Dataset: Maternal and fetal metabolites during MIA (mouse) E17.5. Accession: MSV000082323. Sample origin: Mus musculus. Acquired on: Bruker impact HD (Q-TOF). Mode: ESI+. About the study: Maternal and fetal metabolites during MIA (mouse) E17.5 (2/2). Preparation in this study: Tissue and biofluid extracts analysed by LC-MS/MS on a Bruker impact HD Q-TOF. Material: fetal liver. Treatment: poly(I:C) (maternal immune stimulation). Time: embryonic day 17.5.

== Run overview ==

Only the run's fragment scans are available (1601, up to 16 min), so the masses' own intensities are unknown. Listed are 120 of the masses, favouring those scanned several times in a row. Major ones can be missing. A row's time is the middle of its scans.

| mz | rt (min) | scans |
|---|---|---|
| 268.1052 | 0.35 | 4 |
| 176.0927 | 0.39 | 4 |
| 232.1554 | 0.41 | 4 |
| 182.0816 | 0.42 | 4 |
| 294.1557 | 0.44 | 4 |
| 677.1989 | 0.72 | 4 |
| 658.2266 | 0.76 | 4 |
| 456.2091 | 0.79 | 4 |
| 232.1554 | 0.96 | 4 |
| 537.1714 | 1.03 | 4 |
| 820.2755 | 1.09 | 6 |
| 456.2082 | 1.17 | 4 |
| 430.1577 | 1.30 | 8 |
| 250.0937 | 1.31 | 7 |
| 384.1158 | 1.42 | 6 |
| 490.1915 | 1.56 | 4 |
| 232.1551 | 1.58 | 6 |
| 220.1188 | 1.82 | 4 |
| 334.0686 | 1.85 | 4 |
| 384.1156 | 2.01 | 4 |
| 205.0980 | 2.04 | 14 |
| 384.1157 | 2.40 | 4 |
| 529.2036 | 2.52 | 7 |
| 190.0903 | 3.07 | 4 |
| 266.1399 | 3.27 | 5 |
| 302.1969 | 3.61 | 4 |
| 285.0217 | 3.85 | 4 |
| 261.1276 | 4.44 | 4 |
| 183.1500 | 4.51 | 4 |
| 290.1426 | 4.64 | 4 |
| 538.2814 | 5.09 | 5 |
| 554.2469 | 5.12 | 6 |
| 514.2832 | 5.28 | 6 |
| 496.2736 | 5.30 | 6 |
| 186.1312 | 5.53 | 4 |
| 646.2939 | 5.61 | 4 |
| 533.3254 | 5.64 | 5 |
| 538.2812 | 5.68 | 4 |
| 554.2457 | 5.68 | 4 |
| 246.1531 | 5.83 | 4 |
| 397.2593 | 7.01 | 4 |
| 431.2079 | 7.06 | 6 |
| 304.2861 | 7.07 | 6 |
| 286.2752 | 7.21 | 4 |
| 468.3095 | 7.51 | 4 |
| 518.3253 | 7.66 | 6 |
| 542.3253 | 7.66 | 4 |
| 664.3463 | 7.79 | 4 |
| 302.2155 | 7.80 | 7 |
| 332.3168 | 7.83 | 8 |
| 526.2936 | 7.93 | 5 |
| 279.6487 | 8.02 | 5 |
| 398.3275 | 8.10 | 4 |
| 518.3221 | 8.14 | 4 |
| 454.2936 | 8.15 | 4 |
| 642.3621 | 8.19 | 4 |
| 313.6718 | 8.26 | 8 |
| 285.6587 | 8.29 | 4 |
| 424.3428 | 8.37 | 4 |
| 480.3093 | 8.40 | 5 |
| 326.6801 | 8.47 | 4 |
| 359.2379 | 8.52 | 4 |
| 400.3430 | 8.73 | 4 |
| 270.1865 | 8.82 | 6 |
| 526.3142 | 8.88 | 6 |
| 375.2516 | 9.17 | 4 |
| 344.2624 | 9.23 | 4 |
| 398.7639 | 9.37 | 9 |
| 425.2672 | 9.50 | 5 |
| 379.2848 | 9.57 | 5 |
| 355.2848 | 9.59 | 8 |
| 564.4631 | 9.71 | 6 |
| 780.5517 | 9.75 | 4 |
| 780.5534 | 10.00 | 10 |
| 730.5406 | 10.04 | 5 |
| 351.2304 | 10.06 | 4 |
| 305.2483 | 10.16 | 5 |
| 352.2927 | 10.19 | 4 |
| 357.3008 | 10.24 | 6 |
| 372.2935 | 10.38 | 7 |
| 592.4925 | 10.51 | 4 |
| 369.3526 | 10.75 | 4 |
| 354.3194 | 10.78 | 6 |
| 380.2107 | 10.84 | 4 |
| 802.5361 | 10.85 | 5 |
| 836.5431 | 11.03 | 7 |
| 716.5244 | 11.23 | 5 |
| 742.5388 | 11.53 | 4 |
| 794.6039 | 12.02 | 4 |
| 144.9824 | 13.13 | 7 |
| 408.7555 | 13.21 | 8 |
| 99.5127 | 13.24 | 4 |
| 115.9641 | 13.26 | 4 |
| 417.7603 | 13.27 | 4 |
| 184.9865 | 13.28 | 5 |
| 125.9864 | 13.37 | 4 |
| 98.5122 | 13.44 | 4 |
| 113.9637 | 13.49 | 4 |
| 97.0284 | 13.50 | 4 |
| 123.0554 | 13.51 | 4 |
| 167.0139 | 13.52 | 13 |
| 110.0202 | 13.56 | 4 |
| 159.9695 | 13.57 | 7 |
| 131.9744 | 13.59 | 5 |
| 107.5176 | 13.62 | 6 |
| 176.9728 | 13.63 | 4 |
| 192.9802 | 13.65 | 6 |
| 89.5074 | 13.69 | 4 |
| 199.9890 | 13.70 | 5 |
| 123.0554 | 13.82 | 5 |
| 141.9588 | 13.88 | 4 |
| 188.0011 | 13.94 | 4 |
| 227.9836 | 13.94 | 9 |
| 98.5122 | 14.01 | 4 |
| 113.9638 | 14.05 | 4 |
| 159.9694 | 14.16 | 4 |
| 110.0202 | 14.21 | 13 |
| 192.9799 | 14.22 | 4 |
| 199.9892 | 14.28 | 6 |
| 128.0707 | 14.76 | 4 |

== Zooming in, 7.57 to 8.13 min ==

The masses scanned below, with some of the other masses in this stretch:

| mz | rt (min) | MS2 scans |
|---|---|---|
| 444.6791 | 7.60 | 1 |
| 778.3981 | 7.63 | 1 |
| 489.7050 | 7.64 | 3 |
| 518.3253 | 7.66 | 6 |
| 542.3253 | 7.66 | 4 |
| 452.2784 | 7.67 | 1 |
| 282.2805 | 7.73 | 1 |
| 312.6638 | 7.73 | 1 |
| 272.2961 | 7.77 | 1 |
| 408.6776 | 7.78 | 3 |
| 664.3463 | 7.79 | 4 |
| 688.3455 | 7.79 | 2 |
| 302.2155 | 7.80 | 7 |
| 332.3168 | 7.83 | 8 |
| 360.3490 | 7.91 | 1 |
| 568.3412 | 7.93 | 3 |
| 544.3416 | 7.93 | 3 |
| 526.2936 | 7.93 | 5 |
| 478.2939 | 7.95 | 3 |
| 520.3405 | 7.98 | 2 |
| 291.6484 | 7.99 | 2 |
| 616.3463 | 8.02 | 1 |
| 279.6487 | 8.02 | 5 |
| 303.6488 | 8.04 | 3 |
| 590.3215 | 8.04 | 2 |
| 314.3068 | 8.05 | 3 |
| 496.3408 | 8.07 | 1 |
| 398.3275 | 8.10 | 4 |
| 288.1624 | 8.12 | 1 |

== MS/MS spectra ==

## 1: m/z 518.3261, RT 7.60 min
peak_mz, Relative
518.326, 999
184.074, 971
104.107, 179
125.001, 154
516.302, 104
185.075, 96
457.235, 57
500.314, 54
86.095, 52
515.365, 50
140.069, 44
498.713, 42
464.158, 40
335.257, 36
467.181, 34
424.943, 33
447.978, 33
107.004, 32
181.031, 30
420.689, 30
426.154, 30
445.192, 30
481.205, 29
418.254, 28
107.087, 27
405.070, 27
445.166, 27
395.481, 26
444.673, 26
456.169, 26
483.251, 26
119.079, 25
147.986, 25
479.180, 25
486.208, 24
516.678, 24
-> Assigned product ions: 184.074 C5H15NO4P+, 125.001 C2H6O4P+, 104.107 C5H14NO+. Lipid: LPC 18:3 (C26H48NO7P, [M+H]+). The chain is known only by its carbons and double bonds.

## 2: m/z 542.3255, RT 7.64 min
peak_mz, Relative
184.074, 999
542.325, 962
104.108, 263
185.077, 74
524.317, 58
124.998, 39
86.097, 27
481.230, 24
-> Fragment formulas: 184.074 C5H15NO4P+, 104.108 C5H14NO+. Lipid: LPC 20:5 (C28H48NO7P, [M+H]+). The chain is known only by its carbons and double bonds.

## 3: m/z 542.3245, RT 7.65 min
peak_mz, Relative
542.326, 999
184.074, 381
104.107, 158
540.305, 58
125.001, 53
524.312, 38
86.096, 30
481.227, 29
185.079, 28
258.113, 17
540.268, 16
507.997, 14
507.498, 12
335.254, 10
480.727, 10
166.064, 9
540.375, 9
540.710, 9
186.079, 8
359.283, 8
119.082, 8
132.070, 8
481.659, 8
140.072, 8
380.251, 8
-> Assigned product ions: 184.074 C5H15NO4P+, 104.107 C5H14NO+. LPC 20:5, C28H48NO7P, [M+H]+; lysophosphatidylcholine by its class-specific fragments. The chain is known only by its carbons and double bonds.

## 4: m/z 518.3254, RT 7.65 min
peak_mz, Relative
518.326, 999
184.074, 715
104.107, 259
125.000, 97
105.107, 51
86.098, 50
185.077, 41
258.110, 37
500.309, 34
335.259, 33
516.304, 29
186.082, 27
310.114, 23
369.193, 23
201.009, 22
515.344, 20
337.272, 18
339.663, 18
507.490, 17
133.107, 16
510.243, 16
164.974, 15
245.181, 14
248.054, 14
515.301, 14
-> Assigned ions: 335.259 C21H35O3+, 258.110 C8H21NO6P+, 184.074 C5H15NO4P+, 125.000 C2H6O4P+, 104.107 C5H14NO+, 86.098 C5H12N+. Level 3: LPC 18:3 | C26H48NO7P | [M+H]+. Double-bond position and branching are not determined.

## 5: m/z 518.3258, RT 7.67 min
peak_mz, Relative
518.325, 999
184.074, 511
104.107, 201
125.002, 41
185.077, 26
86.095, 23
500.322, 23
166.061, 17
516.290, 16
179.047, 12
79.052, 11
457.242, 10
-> Peaks explained: 184.074 C5H15NO4P+, 104.107 C5H14NO+. [M+H]+ of LPC 18:3, C26H48NO7P (rule-based lipid annotation). The chain is known only by its carbons and double bonds.

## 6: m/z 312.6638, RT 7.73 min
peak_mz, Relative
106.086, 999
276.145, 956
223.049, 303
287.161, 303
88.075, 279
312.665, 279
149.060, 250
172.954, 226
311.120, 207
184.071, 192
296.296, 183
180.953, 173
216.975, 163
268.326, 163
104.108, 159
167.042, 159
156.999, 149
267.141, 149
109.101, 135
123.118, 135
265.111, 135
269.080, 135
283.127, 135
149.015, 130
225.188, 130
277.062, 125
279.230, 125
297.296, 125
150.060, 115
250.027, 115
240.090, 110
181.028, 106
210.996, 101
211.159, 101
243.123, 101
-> By mass alone: 109.101 C8H13+, 106.086 C4H12NO2+, 104.108 C5H14NO+, 88.075 C4H10NO+. Possible markers: 104.108 (choline).

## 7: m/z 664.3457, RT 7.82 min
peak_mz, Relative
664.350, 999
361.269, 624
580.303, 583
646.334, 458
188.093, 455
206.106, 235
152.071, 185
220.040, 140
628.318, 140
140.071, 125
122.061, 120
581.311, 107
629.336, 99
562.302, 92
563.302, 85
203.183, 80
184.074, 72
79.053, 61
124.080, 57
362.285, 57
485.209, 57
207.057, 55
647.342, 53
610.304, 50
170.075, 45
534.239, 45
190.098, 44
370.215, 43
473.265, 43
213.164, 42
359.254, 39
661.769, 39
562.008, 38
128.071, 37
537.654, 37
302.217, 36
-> Neutral losses: H2O to 646.334. Fragments: 646.334 C31H53NO11P+, 580.303 C30H47NO8P+. Likely formula C31H54NO12P ([M+H]+, ion C31H55NO12P+). Confidence 0.71.
Possible structures for C31H54NO12P [M+H]+ (probability): 0.08 CCCCCC=CCC=CCC=CCC=CCCCC(=O)OC(CO)COP(=O)(O)OCCNCC1(O)OCC(O)C(O)C1O (in silico); 0.06 CCCCCC=CCC=CCC=CCC=CCCCC(=O)OCC(O)COP(=O)(O)OCCNCC1(O)OCC(O)C(O)C1O (in silico); 0.86 none of these

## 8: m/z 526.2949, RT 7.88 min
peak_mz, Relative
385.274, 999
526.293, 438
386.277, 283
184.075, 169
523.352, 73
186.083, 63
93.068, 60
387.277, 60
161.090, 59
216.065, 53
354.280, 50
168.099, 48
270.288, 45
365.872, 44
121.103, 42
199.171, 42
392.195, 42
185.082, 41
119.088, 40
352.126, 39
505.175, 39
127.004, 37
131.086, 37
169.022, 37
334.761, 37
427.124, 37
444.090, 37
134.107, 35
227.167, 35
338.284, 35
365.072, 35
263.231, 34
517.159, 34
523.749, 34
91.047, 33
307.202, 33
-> Fragments: 354.280 C24H36NO+, 185.082 C9H13O4+, 184.075 C12H10NO+. The ion is C27H45NO7P+. Confidence 0.97. Class: Glycerophospholipids.

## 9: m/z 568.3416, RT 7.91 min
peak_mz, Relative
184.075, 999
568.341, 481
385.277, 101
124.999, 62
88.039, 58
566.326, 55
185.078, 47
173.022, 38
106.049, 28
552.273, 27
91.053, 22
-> Peaks explained: 184.075 C5H15NO4P+, 124.999 C2H6O4P+, 88.039 C3H6NO2+. The ion is C30H51NO7P+. Confidence 0.99. Class: Glycerophospholipids.

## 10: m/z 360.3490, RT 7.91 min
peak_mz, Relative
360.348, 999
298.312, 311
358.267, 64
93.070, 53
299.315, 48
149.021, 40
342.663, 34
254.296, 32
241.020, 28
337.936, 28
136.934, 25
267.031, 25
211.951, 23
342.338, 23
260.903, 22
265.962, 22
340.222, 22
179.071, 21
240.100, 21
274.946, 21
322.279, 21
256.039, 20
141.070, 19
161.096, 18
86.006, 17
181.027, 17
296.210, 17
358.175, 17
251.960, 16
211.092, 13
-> Fragments: 342.338 C21H44NO2+, 298.312 C19H40NO+, 93.070 C7H9+. Best ion formula, uncertain: C21H46NO3+. Confidence 0.57.

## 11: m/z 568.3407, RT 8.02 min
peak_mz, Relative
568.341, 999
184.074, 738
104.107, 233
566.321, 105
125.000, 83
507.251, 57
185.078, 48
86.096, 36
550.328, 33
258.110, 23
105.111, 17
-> Fragment formulas: 184.074 C5H15NO4P+, 125.000 C2H6O4P+, 104.107 C5H14NO+, 86.096 C5H12N+. lysophosphatidylcholine; LPC 22:6; C30H50NO7P; [M+H]+.

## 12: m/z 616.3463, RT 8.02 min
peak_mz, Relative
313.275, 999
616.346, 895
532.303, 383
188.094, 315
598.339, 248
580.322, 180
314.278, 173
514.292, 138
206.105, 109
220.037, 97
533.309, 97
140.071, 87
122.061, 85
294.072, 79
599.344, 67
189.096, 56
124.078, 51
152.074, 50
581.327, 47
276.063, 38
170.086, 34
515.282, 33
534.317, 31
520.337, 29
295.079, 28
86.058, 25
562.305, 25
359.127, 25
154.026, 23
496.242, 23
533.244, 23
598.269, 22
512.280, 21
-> Peaks explained: 598.339 C27H53NO11P+, 580.322 C27H51NO10P+, 532.303 C26H47NO8P+, 514.292 C26H45NO7P+, 313.275 C19H37O3+, 220.037 C7H11NO5P+. Likely formula C27H54NO12P ([M+H]+, ion C27H55NO12P+). Confidence 0.85. Class: Glycerophospholipids.
Possible structures for C27H54NO12P [M+H]+ (probability): 0.18 CCCCCCCCCCCCCCCC(=O)OCC(O)COP(=O)(O)OCCNCC1(O)OCC(O)C(O)C1O; 0.12 CCCCCCCCCCCCCCCC(=O)OC(CO)COP(=O)(O)OCCNCC1(O)OCC(O)C(O)C1O; 0.70 none of these

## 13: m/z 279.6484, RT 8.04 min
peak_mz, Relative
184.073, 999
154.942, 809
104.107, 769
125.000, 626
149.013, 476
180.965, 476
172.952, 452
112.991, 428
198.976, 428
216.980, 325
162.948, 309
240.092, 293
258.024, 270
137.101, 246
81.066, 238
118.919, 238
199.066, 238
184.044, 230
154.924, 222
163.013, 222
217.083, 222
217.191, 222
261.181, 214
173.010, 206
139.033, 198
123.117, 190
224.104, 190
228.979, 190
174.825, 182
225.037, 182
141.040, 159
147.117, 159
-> Not annotated.

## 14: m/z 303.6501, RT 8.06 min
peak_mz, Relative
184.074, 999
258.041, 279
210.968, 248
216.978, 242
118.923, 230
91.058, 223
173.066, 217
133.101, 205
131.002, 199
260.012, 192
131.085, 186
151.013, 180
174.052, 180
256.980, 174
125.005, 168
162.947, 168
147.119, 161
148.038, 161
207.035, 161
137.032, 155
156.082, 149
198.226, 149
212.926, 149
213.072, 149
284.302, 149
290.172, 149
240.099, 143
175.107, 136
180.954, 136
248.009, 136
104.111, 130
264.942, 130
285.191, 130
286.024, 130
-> No annotation.

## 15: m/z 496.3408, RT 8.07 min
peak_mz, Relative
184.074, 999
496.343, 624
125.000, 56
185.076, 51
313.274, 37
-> Fragment formulas: 184.074 C5H15NO4P+, 125.000 C2H6O4P+. The ion is C24H51NO7P+. Confidence 0.99. Class: Glycerophospholipids.

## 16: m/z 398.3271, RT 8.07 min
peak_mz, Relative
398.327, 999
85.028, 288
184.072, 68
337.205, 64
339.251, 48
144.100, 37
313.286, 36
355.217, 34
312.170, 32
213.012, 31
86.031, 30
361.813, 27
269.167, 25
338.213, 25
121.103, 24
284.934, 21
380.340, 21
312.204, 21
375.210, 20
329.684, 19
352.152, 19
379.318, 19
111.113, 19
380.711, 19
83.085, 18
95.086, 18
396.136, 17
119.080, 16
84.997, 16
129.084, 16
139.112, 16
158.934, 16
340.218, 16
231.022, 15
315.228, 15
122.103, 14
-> The ion is C23H44NO4+. Confidence 0.96. Class: Fatty Acyls.

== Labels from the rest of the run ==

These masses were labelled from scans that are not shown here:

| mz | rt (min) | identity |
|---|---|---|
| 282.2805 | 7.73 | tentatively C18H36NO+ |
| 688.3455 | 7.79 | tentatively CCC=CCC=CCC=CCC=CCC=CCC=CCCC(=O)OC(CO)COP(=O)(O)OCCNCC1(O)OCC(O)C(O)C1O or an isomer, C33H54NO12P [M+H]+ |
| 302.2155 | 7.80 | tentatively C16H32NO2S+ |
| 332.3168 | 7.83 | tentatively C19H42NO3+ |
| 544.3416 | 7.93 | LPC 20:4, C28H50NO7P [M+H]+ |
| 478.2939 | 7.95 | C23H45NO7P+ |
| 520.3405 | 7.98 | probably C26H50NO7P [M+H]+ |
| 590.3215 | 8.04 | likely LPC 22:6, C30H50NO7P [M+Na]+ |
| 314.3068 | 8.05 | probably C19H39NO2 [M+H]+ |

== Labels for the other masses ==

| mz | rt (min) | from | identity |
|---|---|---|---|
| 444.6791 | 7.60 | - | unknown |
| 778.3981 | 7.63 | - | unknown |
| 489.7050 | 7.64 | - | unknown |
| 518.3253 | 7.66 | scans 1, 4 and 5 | LPC 18:3, C26H48NO7P [M+H]+ |
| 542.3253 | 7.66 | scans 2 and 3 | LPC 20:5, C28H48NO7P [M+H]+ |
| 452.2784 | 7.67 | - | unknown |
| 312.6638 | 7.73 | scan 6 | unknown |
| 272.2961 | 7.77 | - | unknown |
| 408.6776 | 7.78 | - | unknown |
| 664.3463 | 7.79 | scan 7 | probably C31H54NO12P [M+H]+ |
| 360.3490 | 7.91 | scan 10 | tentatively C21H46NO3+ |
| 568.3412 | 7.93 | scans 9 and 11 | LPC 22:6, C30H50NO7P [M+H]+ |
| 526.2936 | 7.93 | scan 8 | C27H45NO7P+ |
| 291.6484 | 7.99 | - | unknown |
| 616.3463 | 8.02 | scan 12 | probably C27H54NO12P [M+H]+ |
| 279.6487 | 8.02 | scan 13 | unknown |
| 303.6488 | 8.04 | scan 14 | unknown |
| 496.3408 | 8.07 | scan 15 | C24H51NO7P+ |
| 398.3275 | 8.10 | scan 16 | C23H44NO4+ |
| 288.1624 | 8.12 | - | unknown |